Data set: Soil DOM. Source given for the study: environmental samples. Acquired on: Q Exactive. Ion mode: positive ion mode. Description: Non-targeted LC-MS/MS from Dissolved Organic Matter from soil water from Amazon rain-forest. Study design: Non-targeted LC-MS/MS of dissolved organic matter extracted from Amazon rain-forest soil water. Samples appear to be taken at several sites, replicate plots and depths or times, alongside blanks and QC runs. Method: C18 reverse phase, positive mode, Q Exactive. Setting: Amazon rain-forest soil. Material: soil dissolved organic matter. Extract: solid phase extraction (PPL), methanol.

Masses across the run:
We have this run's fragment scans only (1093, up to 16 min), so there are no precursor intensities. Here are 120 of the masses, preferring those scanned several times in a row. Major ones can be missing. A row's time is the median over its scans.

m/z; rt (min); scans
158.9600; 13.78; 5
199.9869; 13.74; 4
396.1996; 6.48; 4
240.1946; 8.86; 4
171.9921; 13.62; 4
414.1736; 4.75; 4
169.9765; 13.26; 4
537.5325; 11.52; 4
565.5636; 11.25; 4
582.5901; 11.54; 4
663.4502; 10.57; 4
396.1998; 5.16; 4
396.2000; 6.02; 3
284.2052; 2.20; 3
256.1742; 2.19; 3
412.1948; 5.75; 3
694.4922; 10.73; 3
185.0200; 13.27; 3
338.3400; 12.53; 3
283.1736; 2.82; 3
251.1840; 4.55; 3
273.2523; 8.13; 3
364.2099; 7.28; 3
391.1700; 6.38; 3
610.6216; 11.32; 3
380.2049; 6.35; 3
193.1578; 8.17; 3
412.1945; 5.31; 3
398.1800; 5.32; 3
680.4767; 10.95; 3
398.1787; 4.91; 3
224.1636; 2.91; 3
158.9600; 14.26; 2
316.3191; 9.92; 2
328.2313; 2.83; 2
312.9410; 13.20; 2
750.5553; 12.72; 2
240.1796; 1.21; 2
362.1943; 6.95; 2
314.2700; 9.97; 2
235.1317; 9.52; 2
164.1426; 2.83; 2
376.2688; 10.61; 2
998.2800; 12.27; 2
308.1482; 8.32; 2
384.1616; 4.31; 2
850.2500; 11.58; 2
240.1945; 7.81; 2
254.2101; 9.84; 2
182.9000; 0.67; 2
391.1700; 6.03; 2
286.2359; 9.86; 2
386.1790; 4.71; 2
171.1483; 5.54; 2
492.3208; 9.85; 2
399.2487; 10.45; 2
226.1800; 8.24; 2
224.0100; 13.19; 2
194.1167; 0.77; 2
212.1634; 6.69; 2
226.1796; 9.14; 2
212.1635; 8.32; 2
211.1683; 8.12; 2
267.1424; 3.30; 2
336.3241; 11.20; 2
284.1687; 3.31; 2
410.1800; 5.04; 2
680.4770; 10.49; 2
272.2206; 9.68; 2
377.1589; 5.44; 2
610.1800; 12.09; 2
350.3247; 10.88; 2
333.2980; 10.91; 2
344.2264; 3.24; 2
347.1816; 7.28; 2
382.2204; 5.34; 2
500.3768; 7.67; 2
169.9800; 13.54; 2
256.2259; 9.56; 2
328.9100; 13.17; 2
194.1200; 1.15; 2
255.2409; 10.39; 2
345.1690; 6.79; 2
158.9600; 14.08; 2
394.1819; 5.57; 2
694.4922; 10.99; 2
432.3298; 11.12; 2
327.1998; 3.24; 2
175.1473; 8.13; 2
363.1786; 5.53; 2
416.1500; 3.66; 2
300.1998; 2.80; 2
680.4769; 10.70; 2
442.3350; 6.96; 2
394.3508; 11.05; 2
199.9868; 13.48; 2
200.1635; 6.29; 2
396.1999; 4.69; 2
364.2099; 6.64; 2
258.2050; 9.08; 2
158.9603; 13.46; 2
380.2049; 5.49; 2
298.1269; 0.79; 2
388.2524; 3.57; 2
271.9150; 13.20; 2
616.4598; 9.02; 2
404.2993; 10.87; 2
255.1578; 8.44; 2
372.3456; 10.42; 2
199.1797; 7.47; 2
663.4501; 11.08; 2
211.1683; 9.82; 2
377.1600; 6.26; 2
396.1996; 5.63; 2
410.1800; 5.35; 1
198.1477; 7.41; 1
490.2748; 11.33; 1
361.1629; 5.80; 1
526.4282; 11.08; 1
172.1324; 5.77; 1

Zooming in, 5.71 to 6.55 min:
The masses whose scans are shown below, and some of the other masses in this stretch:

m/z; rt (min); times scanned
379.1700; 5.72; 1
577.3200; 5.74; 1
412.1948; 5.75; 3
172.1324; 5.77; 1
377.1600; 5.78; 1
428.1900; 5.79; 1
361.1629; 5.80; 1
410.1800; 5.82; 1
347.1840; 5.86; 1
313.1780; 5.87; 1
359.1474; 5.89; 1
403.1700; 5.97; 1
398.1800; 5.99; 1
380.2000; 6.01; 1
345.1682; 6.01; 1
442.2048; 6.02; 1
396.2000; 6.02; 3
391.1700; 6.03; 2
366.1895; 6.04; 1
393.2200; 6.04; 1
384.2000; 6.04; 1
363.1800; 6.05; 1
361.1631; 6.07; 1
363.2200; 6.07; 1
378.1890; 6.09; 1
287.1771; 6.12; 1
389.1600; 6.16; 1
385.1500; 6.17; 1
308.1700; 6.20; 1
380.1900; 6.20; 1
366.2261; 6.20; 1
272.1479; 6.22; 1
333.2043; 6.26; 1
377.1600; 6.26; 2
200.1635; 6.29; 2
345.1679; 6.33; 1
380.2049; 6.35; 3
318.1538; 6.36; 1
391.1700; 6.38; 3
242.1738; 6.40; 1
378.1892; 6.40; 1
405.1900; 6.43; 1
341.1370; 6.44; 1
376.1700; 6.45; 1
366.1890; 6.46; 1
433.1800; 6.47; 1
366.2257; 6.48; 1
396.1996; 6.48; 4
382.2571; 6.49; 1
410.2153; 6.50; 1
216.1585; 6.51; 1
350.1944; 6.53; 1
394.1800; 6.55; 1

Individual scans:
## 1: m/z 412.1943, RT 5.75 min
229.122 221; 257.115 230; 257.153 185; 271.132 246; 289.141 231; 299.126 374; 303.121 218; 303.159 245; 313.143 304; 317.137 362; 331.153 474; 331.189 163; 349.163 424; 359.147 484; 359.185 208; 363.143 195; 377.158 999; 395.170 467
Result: Ion C20H30NO8+, likely [M+NH4]+ of C20H26O8; structure open. Estimated probability 0.95.
Peak assignments: m/z 257.153 C17H21O2+; m/z 271.132 C17H19O3+; m/z 289.141 C17H21O4+; m/z 299.126 C18H19O4+; m/z 303.121 C17H19O5+; m/z 303.159 C18H23O4+; m/z 313.143 C19H21O4+; m/z 317.137 C18H21O5+; m/z 331.153 C19H23O5+; m/z 349.163 C19H25O6+ (loss of CH5NO2); m/z 359.147 C20H23O6+ (loss of 2 H2O + NH3); m/z 363.143 C19H23O7+; m/z 377.158 C20H25O7+ (loss of H2O + NH3); m/z 395.170 C20H27O8+ (loss of NH3)

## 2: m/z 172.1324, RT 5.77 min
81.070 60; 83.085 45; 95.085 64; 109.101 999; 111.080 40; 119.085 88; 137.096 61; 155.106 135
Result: Ion C9H18NO2+, likely [M+NH4]+ of C9H14O2; structure open. Estimated probability 0.83.
Peak assignments: m/z 81.070 C6H9+ (loss of C3H9NO2); m/z 83.085 C6H11+ (loss of C3H7NO2); m/z 95.085 C7H11+ (loss of C2H7NO2); m/z 109.101 C8H13+ (loss of CH5NO2); m/z 111.080 C7H11O+ (loss of C2H7NO); m/z 119.085 C9H11+ (loss of 2 H2O + NH3); m/z 137.096 C9H13O+ (loss of H2O + NH3); m/z 155.106 C9H15O2+ (loss of NH3)

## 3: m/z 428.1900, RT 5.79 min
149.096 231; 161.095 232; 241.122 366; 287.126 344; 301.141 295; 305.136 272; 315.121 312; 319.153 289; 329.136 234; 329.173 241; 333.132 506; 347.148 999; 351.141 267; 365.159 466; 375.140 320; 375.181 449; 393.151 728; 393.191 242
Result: Ion C20H30NO9+, likely [M+NH4]+ of C20H26O9; structure open. Estimated probability 0.94.
Peak assignments: m/z 149.096 C10H13O+; m/z 161.095 C11H13O+; m/z 287.126 C17H19O4+; m/z 301.141 C18H21O4+; m/z 305.136 C17H21O5+; m/z 315.121 C18H19O5+; m/z 319.153 C18H23O5+; m/z 329.136 C19H21O5+; m/z 333.132 C18H21O6+; m/z 347.148 C19H23O6+; m/z 351.141 C18H23O7+ (loss of C2H7NO2); m/z 365.159 C19H25O7+ (loss of CH5NO2)

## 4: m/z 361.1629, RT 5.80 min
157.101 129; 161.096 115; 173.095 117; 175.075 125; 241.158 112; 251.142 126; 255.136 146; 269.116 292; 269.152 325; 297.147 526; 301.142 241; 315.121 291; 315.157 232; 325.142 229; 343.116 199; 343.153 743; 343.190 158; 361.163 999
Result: Ion C20H25O6+, likely [M+H]+ of C20H24O6; structure open. Estimated probability 0.74.
Peak assignments: m/z 157.101 C12H13+; m/z 161.096 C11H13O+; m/z 173.095 C12H13O+; m/z 175.075 C11H11O2+; m/z 241.158 C17H21O+; m/z 251.142 C18H19O+; m/z 255.136 C17H19O2+; m/z 269.116 C17H17O3+ (loss of C3H8O3); m/z 269.152 C18H21O2+ (loss of C2H4O4); m/z 297.147 C19H21O3+ (loss of CH2O2 + H2O); m/z 301.142 C18H21O4+ (loss of C2H4O2); m/z 315.121 C18H19O5+ (loss of C2H6O); m/z 315.157 C19H23O4+ (loss of CH2O2); m/z 325.142 C20H21O4+ (loss of 2 H2O); m/z 343.153 C20H23O5+ (loss of H2O); m/z 361.163 C20H25O6+ (precursor)

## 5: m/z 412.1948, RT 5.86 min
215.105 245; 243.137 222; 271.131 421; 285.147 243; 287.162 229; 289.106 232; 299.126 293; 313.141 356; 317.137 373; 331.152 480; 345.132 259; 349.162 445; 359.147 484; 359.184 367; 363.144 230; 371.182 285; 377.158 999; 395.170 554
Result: Ion C20H30NO8+, likely [M+NH4]+ of C20H26O8; structure open. Estimated probability 0.96.
Peak assignments: m/z 215.105 C14H15O2+; m/z 243.137 C16H19O2+; m/z 271.131 C17H19O3+; m/z 285.147 C18H21O3+; m/z 299.126 C18H19O4+; m/z 313.141 C19H21O4+; m/z 317.137 C18H21O5+; m/z 331.152 C19H23O5+; m/z 345.132 C19H21O6+; m/z 349.162 C19H25O6+ (loss of CH5NO2); m/z 359.147 C20H23O6+ (loss of 2 H2O + NH3); m/z 377.158 C20H25O7+ (loss of H2O + NH3)

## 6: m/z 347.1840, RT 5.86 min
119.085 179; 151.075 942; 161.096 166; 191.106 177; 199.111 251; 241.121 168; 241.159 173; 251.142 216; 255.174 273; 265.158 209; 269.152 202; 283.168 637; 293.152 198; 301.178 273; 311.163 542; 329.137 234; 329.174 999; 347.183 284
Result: Composition C20H27O5+; not identified further. Estimated probability 1.00.
Peak assignments: m/z 119.085 C9H11+; m/z 151.075 C9H11O2+; m/z 161.096 C11H13O+; m/z 191.106 C12H15O2+; m/z 199.111 C14H15O+; m/z 241.121 C16H17O2+; m/z 241.159 C17H21O+; m/z 251.142 C18H19O+; m/z 255.174 C18H23O+ (loss of C2H4O4); m/z 265.158 C19H21O+; m/z 269.152 C18H21O2+ (loss of C2H6O3); m/z 283.168 C19H23O2+ (loss of CH2O2 + H2O); m/z 293.152 C20H21O2+ (loss of 3 H2O); m/z 301.178 C19H25O3+ (loss of CH2O2); m/z 311.163 C20H23O3+ (loss of 2 H2O); m/z 329.174 C20H25O4+ (loss of H2O); m/z 347.183 C20H27O5+ (precursor)

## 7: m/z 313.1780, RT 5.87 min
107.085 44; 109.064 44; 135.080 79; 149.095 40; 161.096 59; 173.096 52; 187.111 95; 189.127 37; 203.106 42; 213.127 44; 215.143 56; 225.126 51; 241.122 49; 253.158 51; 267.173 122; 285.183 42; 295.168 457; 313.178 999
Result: Composition C20H25O3+; not identified further. Estimated probability 1.00.
Peak assignments: m/z 107.085 C8H11+; m/z 109.064 C7H9O+; m/z 135.080 C9H11O+; m/z 149.095 C10H13O+; m/z 161.096 C11H13O+; m/z 173.096 C12H13O+; m/z 187.111 C13H15O+; m/z 189.127 C13H17O+; m/z 203.106 C13H15O2+; m/z 213.127 C15H17O+; m/z 215.143 C15H19O+ (loss of C5H6O2); m/z 225.126 C16H17O+ (loss of C4H8O2); m/z 241.122 C16H17O2+ (loss of C4H8O); m/z 253.158 C18H21O+ (loss of C2H4O2); m/z 267.173 C19H23O+ (loss of CH2O2); m/z 285.183 C19H25O2+ (loss of CO); m/z 295.168 C20H23O2+ (loss of H2O); m/z 313.178 C20H25O3+ (precursor)

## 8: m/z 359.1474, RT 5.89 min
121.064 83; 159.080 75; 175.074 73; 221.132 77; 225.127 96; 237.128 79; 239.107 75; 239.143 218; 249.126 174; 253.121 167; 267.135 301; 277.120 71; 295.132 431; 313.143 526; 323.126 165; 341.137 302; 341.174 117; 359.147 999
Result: Composition C20H23O6+; not identified further. Estimated probability 1.00.
Chance of each structure for C20H24O7 [M+H-H2O]+: Ailanthone, C=C1C(O)C2(O)OCC34C(CC5C(C)=CC(=O)C(O)C5(C)C23)OC(=O)CC14: 27%; other: 73%
Peak assignments: m/z 121.064 C8H9O+; m/z 159.080 C11H11O+; m/z 175.074 C11H11O2+; m/z 221.132 C17H17+; m/z 225.127 C16H17O+; m/z 239.143 C17H19O+; m/z 249.126 C18H17O+; m/z 253.121 C17H17O2+; m/z 277.120 C19H17O2+; m/z 295.132 C19H19O3+ (loss of CH2O2 + H2O); m/z 313.143 C19H21O4+ (loss of CH2O2); m/z 323.126 C20H19O4+ (loss of 2 H2O); m/z 341.137 C20H21O5+ (loss of H2O); m/z 359.147 C20H23O6+ (precursor)

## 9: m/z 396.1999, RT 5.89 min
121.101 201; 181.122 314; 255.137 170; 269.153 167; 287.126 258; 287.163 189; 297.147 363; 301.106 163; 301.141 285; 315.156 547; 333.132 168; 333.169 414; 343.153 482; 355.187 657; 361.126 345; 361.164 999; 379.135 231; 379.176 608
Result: Ion C20H30NO7+, likely [M+NH4]+ of C20H26O7; structure open. Estimated probability 0.95.
Peak assignments: m/z 121.101 C9H13+; m/z 181.122 C11H17O2+; m/z 255.137 C17H19O2+; m/z 269.153 C18H21O2+; m/z 287.126 C17H19O4+; m/z 287.163 C18H23O3+; m/z 297.147 C19H21O3+; m/z 301.106 C17H17O5+; m/z 301.141 C18H21O4+; m/z 333.132 C18H21O6+; m/z 333.169 C19H25O5+ (loss of CH5NO2); m/z 343.153 C20H23O5+ (loss of 2 H2O + NH3); m/z 361.164 C20H25O6+ (loss of H2O + NH3)

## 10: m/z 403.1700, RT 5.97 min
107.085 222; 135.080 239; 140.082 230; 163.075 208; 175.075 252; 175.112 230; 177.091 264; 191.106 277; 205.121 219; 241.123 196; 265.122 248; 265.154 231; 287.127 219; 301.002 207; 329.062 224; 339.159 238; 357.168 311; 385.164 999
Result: Ion formula probably C20H28NaO7+. Estimated probability 0.81.
Peak assignments: m/z 107.085 C8H11+; m/z 135.080 C9H11O+; m/z 163.075 C10H11O2+; m/z 175.075 C11H11O2+; m/z 177.091 C11H13O2+; m/z 191.106 C12H15O2+; m/z 205.121 C13H17O2+; m/z 265.122 C18H17O2+; m/z 265.154 C17H22NaO+; m/z 287.127 C17H19O4+

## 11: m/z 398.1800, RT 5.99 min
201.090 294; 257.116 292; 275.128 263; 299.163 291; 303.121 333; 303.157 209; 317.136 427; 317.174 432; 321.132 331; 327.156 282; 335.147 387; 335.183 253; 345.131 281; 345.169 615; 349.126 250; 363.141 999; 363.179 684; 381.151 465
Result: Ion C19H28NO8+, likely [M+NH4]+ of C19H24O8; structure open. Estimated probability 0.96.
Peak assignments: m/z 201.090 C13H13O2+; m/z 257.116 C16H17O3+; m/z 275.128 C16H19O4+; m/z 303.121 C17H19O5+; m/z 303.157 C18H23O4+ (loss of CH5NO4); m/z 317.136 C18H21O5+; m/z 321.132 C17H21O6+ (loss of C2H7NO2); m/z 335.147 C18H23O6+ (loss of CH5NO2); m/z 345.131 C19H21O6+ (loss of 2 H2O + NH3); m/z 349.126 C18H21O7+; m/z 363.141 C19H23O7+ (loss of H2O + NH3)

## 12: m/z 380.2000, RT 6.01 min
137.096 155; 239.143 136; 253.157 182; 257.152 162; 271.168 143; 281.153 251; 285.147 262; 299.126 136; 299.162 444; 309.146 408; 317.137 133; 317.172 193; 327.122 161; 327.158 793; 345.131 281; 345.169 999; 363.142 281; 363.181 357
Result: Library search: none. Formula: undetermined. Low-mass fragments fit 137.096 C9H13O+.

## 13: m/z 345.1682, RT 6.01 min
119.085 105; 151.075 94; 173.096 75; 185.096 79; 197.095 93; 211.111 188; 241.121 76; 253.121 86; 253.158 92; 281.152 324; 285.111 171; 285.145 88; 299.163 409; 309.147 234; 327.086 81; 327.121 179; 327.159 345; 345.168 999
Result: Composition C20H25O5+; not identified further. Estimated probability 1.00.
Peak assignments: m/z 119.085 C9H11+; m/z 151.075 C9H11O2+; m/z 173.096 C12H13O+; m/z 185.096 C13H13O+; m/z 197.095 C14H13O+; m/z 211.111 C15H15O+; m/z 241.121 C16H17O2+; m/z 253.121 C17H17O2+ (loss of C3H8O3); m/z 253.158 C18H21O+ (loss of C2H4O4); m/z 281.152 C19H21O2+ (loss of CH2O2 + H2O); m/z 285.111 C17H17O4+ (loss of C3H8O); m/z 299.163 C19H23O3+ (loss of CH2O2); m/z 309.147 C20H21O3+ (loss of 2 H2O); m/z 327.159 C20H23O4+ (loss of H2O); m/z 345.168 C20H25O5+ (precursor)

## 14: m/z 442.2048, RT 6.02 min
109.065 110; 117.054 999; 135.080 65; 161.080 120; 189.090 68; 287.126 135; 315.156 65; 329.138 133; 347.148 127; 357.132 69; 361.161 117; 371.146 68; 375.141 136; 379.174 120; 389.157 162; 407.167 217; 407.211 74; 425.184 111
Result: Ion C21H32NO9+, likely [M+NH4]+ of C21H28O9; structure open. Estimated probability 0.92.
Peak assignments: m/z 109.065 C7H9O+; m/z 117.054 C5H9O3+; m/z 135.080 C9H11O+; m/z 161.080 C7H13O4+; m/z 189.090 C12H13O2+; m/z 329.138 C19H21O5+; m/z 347.148 C19H23O6+; m/z 357.132 C20H21O6+; m/z 371.146 C21H23O6+; m/z 375.141 C20H23O7+; m/z 379.174 C20H27O7+ (loss of CH5NO2); m/z 389.157 C21H25O7+ (loss of 2 H2O + NH3); m/z 407.167 C21H27O8+ (loss of H2O + NH3)

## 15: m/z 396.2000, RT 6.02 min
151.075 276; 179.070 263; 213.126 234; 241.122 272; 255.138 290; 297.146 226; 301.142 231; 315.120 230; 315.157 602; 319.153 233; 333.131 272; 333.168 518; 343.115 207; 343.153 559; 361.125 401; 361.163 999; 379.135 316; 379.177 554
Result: Ion C20H30NO7+, likely [M+NH4]+ of C20H26O7; structure open. Estimated probability 0.95.
Peak assignments: m/z 151.075 C9H11O2+; m/z 179.070 C10H11O3+; m/z 213.126 C15H17O+; m/z 255.138 C17H19O2+; m/z 297.146 C19H21O3+; m/z 301.142 C18H21O4+; m/z 315.120 C18H19O5+; m/z 315.157 C19H23O4+; m/z 319.153 C18H23O5+ (loss of C2H7NO2); m/z 333.131 C18H21O6+; m/z 333.168 C19H25O5+ (loss of CH5NO2); m/z 343.153 C20H23O5+ (loss of 2 H2O + NH3); m/z 361.163 C20H25O6+ (loss of H2O + NH3)

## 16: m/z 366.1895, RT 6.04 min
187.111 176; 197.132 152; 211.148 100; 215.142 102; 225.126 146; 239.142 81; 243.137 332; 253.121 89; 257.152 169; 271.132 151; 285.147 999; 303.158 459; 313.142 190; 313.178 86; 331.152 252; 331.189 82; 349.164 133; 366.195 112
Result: Ion C19H28NO6+, likely [M+NH4]+ of C19H24O6; structure open. Estimated probability 0.93.
Peak assignments: m/z 187.111 C13H15O+; m/z 197.132 C15H17+; m/z 211.148 C16H19+; m/z 215.142 C15H19O+; m/z 225.126 C16H17O+; m/z 239.142 C17H19O+; m/z 243.137 C16H19O2+; m/z 253.121 C17H17O2+; m/z 257.152 C17H21O2+; m/z 271.132 C17H19O3+; m/z 285.147 C18H21O3+; m/z 303.158 C18H23O4+ (loss of CH5NO2); m/z 313.142 C19H21O4+ (loss of 2 H2O + NH3); m/z 331.152 C19H23O5+ (loss of H2O + NH3); m/z 349.164 C19H25O6+ (loss of NH3)

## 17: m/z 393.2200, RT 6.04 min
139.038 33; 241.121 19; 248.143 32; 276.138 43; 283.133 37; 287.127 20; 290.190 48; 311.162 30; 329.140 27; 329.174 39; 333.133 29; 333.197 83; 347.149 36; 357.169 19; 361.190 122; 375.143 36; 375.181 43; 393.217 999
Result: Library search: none. Formula: undetermined. Low-mass fragments fit 139.038 C7H7O3+.

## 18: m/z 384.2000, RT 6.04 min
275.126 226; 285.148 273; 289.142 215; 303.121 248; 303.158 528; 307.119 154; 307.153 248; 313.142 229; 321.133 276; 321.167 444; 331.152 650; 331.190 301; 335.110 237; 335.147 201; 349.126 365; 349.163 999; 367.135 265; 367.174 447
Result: Ion C19H30NO7+, likely [M+NH4]+ of C19H26O7; structure open. Estimated probability 0.97.
Peak assignments: m/z 275.126 C16H19O4+; m/z 285.148 C18H21O3+; m/z 289.142 C17H21O4+; m/z 303.121 C17H19O5+; m/z 303.158 C18H23O4+; m/z 307.153 C17H23O5+ (loss of C2H7NO2); m/z 313.142 C19H21O4+; m/z 321.133 C17H21O6+; m/z 321.167 C18H25O5+ (loss of CH5NO2); m/z 331.152 C19H23O5+ (loss of 2 H2O + NH3); m/z 335.147 C18H23O6+; m/z 349.163 C19H25O6+ (loss of H2O + NH3); m/z 367.174 C19H27O7+ (loss of NH3)

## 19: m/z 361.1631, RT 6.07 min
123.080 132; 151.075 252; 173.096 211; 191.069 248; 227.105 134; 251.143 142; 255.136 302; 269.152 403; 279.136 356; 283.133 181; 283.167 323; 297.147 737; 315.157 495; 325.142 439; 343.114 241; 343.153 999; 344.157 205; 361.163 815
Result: Elutes with scan 9, and the two masses fit one molecule, C20H26O7, as [M+NH4]+ there and [M+H-H2O]+ here. The ion is then C20H25O6+.
Peak assignments: m/z 123.080 C8H11O+; m/z 151.075 C9H11O2+; m/z 173.096 C12H13O+; m/z 191.069 C11H11O3+; m/z 227.105 C15H15O2+; m/z 251.143 C18H19O+; m/z 255.136 C17H19O2+; m/z 269.152 C18H21O2+ (loss of C2H4O4); m/z 279.136 C19H19O2+; m/z 283.167 C19H23O2+ (loss of CH2O4); m/z 297.147 C19H21O3+ (loss of CH2O2 + H2O); m/z 315.157 C19H23O4+ (loss of CH2O2); m/z 325.142 C20H21O4+ (loss of 2 H2O); m/z 343.153 C20H23O5+ (loss of H2O); m/z 361.163 C20H25O6+ (precursor)

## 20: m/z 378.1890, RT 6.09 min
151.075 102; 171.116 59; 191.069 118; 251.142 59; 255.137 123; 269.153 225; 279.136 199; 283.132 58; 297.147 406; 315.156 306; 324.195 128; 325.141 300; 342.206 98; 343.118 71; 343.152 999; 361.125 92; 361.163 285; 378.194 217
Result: Ion C20H28NO6+, likely [M+NH4]+ of C20H24O6; structure open. Estimated probability 0.91.
Peak assignments: m/z 151.075 C9H11O2+; m/z 171.116 C13H15+; m/z 191.069 C11H11O3+; m/z 251.142 C18H19O+; m/z 255.137 C17H19O2+; m/z 269.153 C18H21O2+; m/z 279.136 C19H19O2+; m/z 283.132 C18H19O3+; m/z 297.147 C19H21O3+; m/z 343.152 C20H23O5+ (loss of H2O + NH3); m/z 361.163 C20H25O6+ (loss of NH3)

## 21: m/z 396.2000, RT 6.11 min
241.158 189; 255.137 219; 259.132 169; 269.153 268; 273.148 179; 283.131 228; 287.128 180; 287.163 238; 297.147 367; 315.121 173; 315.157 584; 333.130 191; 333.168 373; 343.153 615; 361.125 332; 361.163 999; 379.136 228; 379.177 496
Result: Ion C20H30NO7+, likely [M+NH4]+ of C20H26O7; structure open. Estimated probability 0.96.
Peak assignments: m/z 241.158 C17H21O+; m/z 255.137 C17H19O2+; m/z 259.132 C16H19O3+; m/z 269.153 C18H21O2+; m/z 273.148 C17H21O3+; m/z 283.131 C18H19O3+; m/z 287.128 C17H19O4+; m/z 287.163 C18H23O3+; m/z 297.147 C19H21O3+; m/z 315.121 C18H19O5+; m/z 315.157 C19H23O4+; m/z 333.130 C18H21O6+; m/z 333.168 C19H25O5+ (loss of CH5NO2); m/z 343.153 C20H23O5+ (loss of 2 H2O + NH3); m/z 361.163 C20H25O6+ (loss of H2O + NH3)

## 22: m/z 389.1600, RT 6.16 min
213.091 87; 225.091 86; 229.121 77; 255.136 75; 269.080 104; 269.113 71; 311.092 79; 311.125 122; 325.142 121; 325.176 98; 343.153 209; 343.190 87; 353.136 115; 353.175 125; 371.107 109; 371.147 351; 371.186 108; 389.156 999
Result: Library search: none. Formula: undetermined.

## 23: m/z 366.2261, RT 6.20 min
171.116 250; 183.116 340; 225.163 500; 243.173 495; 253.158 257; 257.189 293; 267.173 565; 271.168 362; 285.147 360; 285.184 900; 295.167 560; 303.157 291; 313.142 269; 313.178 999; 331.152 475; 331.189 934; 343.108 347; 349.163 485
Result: Ion C20H32NO5+, likely [M+NH4]+ of C20H28O5; structure open. Estimated probability 0.99.
Chance of each structure for C20H28O5 [M+NH4]+: Tricholomalide B, C=C(CO)C1(O)C=C2C(=O)CC(C(C)C)C2(C)CC2OC(=O)CC21C: 7%; Tricholomalide C, C=C(CO)C12C=C3C(=O)CC(C(C)C)C3(C)CC(O)C1(C)CC(=O)O2: 4%; Tricholomalide A, C=C1COC2C3C(=O)CC(C(C)C)C3(C)CC3OC(=O)CC3(C)C12O: 3%; other: 86%
Peak assignments: m/z 171.116 C13H15+; m/z 183.116 C14H15+; m/z 225.163 C17H21+; m/z 243.173 C17H23O+; m/z 253.158 C18H21O+; m/z 257.189 C18H25O+; m/z 267.173 C19H23O+; m/z 271.168 C18H23O2+; m/z 285.147 C18H21O3+; m/z 285.184 C19H25O2+; m/z 295.167 C20H23O2+; m/z 303.157 C18H23O4+; m/z 313.178 C20H25O3+ (loss of 2 H2O + NH3); m/z 331.189 C20H27O4+ (loss of H2O + NH3)

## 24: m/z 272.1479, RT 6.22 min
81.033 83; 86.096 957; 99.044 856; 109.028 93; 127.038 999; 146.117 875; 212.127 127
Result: Composition C13H22NO5+; not identified further. Estimated probability 0.99.
Peak assignments: m/z 81.033 C5H5O+; m/z 86.096 C5H12N+; m/z 99.044 C5H7O2+; m/z 109.028 C6H5O2+; m/z 127.038 C6H7O3+; m/z 146.117 C7H16NO2+; m/z 212.127 C11H18NO3+ (loss of C2H4O2)

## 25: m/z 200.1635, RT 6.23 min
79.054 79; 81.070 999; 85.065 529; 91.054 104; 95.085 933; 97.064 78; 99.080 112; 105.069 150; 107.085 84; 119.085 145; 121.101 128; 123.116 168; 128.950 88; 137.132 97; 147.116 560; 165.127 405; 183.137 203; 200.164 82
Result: Composition C11H22NO2+; not identified further. Estimated probability 0.96.
Peak assignments: m/z 79.054 C6H7+; m/z 81.070 C6H9+; m/z 85.065 C5H9O+; m/z 91.054 C7H7+; m/z 95.085 C7H11+; m/z 97.064 C6H9O+; m/z 99.080 C6H11O+; m/z 105.069 C8H9+; m/z 107.085 C8H11+; m/z 119.085 C9H11+; m/z 121.101 C9H13+; m/z 123.116 C9H15+ (loss of C2H7NO2); m/z 137.132 C10H17+ (loss of CH5NO2); m/z 147.116 C11H15+ (loss of 2 H2O + NH3); m/z 165.127 C11H17O+ (loss of H2O + NH3); m/z 183.137 C11H19O2+ (loss of NH3); m/z 200.164 C11H22NO2+ (precursor)

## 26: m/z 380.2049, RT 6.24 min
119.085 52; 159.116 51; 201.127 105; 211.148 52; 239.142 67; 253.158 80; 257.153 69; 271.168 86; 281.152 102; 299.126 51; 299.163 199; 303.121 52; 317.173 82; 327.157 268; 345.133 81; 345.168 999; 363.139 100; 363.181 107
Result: Ion C20H30NO6+, likely [M+NH4]+ of C20H26O6; structure open. Estimated probability 0.94.
Peak assignments: m/z 119.085 C9H11+; m/z 159.116 C12H15+; m/z 201.127 C14H17O+; m/z 211.148 C16H19+; m/z 239.142 C17H19O+; m/z 253.158 C18H21O+; m/z 257.153 C17H21O2+; m/z 271.168 C18H23O2+; m/z 281.152 C19H21O2+; m/z 299.126 C18H19O4+; m/z 299.163 C19H23O3+; m/z 303.121 C17H19O5+; m/z 317.173 C19H25O4+ (loss of CH5NO2); m/z 327.157 C20H23O4+ (loss of 2 H2O + NH3); m/z 345.168 C20H25O5+ (loss of H2O + NH3)

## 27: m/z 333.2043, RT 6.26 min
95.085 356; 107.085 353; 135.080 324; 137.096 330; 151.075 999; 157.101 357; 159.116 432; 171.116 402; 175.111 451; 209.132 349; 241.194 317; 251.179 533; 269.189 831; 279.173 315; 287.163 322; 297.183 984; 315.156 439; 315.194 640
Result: Composition C20H29O4+; not identified further. Estimated probability 1.00.
Peak assignments: m/z 95.085 C7H11+; m/z 107.085 C8H11+; m/z 135.080 C9H11O+; m/z 137.096 C9H13O+; m/z 151.075 C9H11O2+; m/z 157.101 C12H13+; m/z 159.116 C12H15+; m/z 171.116 C13H15+; m/z 175.111 C12H15O+; m/z 241.194 C18H25+ (loss of C2H4O4); m/z 251.179 C19H23+; m/z 269.189 C19H25O+ (loss of CH2O2 + H2O); m/z 279.173 C20H23O+ (loss of 3 H2O); m/z 287.163 C18H23O3+ (loss of C2H6O); m/z 297.183 C20H25O2+ (loss of 2 H2O); m/z 315.194 C20H27O3+ (loss of H2O)

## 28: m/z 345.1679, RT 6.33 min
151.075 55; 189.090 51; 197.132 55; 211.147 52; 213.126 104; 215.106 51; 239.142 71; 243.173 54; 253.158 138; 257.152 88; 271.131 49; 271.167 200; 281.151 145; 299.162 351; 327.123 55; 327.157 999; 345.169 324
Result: Comes out with scan 26, and together they fit one molecule, C20H26O6, as [M+NH4]+ there and [M+H-H2O]+ here. The ion is then C20H25O5+.
Peak assignments: m/z 151.075 C9H11O2+; m/z 189.090 C12H13O2+; m/z 197.132 C15H17+; m/z 211.147 C16H19+; m/z 213.126 C15H17O+; m/z 215.106 C14H15O2+; m/z 239.142 C17H19O+; m/z 243.173 C17H23O+; m/z 253.158 C18H21O+ (loss of C2H4O4); m/z 257.152 C17H21O2+ (loss of C3H4O3); m/z 271.131 C17H19O3+ (loss of C3H6O2); m/z 271.167 C18H23O2+ (loss of C2H2O3); m/z 281.151 C19H21O2+ (loss of CH2O2 + H2O); m/z 299.162 C19H23O3+ (loss of CH2O2); m/z 327.157 C20H23O4+ (loss of H2O); m/z 345.169 C20H25O5+ (precursor)

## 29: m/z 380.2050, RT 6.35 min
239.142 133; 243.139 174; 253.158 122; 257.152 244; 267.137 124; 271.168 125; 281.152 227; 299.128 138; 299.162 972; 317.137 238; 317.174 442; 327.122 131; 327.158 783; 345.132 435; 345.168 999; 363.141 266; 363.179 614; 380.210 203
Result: Ion C20H30NO6+, likely [M+NH4]+ of C20H26O6; structure open. Estimated probability 0.96.
Peak assignments: m/z 239.142 C17H19O+; m/z 253.158 C18H21O+; m/z 257.152 C17H21O2+; m/z 267.137 C18H19O2+; m/z 271.168 C18H23O2+; m/z 281.152 C19H21O2+; m/z 299.128 C18H19O4+; m/z 299.162 C19H23O3+; m/z 317.137 C18H21O5+; m/z 317.174 C19H25O4+ (loss of CH5NO2); m/z 327.158 C20H23O4+ (loss of 2 H2O + NH3); m/z 345.168 C20H25O5+ (loss of H2O + NH3); m/z 363.179 C20H27O6+ (loss of NH3)

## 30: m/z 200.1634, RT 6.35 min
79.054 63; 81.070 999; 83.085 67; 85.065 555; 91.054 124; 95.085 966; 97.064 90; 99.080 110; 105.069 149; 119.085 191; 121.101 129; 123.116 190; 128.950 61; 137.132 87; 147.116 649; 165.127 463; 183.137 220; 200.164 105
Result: Composition C11H22NO2+; not identified further. Estimated probability 0.96.
Peak assignments: m/z 79.054 C6H7+; m/z 81.070 C6H9+; m/z 83.085 C6H11+; m/z 85.065 C5H9O+; m/z 91.054 C7H7+; m/z 95.085 C7H11+; m/z 97.064 C6H9O+; m/z 99.080 C6H11O+; m/z 105.069 C8H9+; m/z 119.085 C9H11+; m/z 121.101 C9H13+; m/z 123.116 C9H15+ (loss of C2H7NO2); m/z 137.132 C10H17+ (loss of CH5NO2); m/z 147.116 C11H15+ (loss of 2 H2O + NH3); m/z 165.127 C11H17O+ (loss of H2O + NH3); m/z 183.137 C11H19O2+ (loss of NH3); m/z 200.164 C11H22NO2+ (precursor)

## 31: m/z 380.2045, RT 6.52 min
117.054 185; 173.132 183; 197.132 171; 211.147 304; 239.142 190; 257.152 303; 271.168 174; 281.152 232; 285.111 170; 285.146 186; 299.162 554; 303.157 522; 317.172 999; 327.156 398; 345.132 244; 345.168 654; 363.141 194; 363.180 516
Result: Ion C20H30NO6+, likely [M+NH4]+ of C20H26O6; structure open. Estimated probability 0.95.
Peak assignments: m/z 117.054 C5H9O3+; m/z 173.132 C13H17+; m/z 197.132 C15H17+; m/z 211.147 C16H19+; m/z 239.142 C17H19O+; m/z 257.152 C17H21O2+; m/z 271.168 C18H23O2+; m/z 281.152 C19H21O2+; m/z 285.111 C17H17O4+; m/z 285.146 C18H21O3+; m/z 299.162 C19H23O3+; m/z 303.157 C18H23O4+ (loss of C2H7NO2); m/z 327.156 C20H23O4+ (loss of 2 H2O + NH3); m/z 345.168 C20H25O5+ (loss of H2O + NH3); m/z 363.180 C20H27O6+ (loss of NH3)

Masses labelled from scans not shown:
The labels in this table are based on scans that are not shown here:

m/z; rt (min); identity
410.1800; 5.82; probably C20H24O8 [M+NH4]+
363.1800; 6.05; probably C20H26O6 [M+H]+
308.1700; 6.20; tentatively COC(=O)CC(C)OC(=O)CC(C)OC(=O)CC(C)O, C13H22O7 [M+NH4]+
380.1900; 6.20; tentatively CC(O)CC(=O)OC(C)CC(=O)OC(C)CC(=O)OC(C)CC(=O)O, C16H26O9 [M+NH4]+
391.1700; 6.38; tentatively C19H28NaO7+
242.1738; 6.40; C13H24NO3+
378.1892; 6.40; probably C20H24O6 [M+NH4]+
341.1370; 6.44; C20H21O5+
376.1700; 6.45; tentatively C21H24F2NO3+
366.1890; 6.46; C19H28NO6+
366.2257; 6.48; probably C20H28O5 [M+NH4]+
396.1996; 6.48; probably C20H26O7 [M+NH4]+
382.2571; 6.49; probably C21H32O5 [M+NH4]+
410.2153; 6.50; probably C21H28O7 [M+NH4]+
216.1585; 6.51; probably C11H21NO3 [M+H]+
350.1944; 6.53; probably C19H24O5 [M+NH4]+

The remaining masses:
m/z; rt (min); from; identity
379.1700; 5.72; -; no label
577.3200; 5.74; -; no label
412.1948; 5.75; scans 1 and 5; probably C20H26O8 [M+NH4]+
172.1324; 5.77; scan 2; probably C9H14O2 [M+NH4]+
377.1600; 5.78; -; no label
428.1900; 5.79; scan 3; probably C20H26O9 [M+NH4]+
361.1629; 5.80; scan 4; probably C20H24O6 [M+H]+
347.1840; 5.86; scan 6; C20H27O5+
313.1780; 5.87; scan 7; C20H25O3+
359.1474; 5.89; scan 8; C20H23O6+
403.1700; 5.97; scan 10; tentatively C20H28NaO7+
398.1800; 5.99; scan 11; probably C19H24O8 [M+NH4]+
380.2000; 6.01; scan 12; no label
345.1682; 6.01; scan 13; C20H25O5+
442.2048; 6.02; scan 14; probably C21H28O9 [M+NH4]+
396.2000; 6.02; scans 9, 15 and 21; probably C20H26O7 [M+NH4]+
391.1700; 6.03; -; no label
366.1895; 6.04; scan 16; probably C19H24O6 [M+NH4]+
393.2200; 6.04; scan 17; no label
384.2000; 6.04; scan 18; probably C19H26O7 [M+NH4]+
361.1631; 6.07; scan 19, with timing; probably [M+H-H2O]+ of the molecule that gives 396.2000 (C20H26O7)
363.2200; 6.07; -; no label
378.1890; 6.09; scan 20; probably C20H24O6 [M+NH4]+
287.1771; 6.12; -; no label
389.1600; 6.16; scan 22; no label
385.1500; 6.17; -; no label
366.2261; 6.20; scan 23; probably C20H28O5 [M+NH4]+
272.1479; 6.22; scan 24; C13H22NO5+
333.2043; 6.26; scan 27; C20H29O4+
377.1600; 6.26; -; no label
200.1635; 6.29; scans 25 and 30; C11H22NO2+
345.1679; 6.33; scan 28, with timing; probably [M+H-H2O]+ of the molecule that gives 380.2049 (C20H26O6)
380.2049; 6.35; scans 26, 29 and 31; probably C20H26O6 [M+NH4]+
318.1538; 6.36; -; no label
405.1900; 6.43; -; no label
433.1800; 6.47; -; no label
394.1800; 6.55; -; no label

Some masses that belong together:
- At 6.02 min, 2 masses probably come from one molecule, C20H26O7: 396.2000 [M+NH4]+ and 361.1631 [M+H-H2O]+.
- At 6.35 min, 2 masses probably come from one molecule, C20H26O6: 380.2049 [M+NH4]+ and 345.1679 [M+H-H2O]+.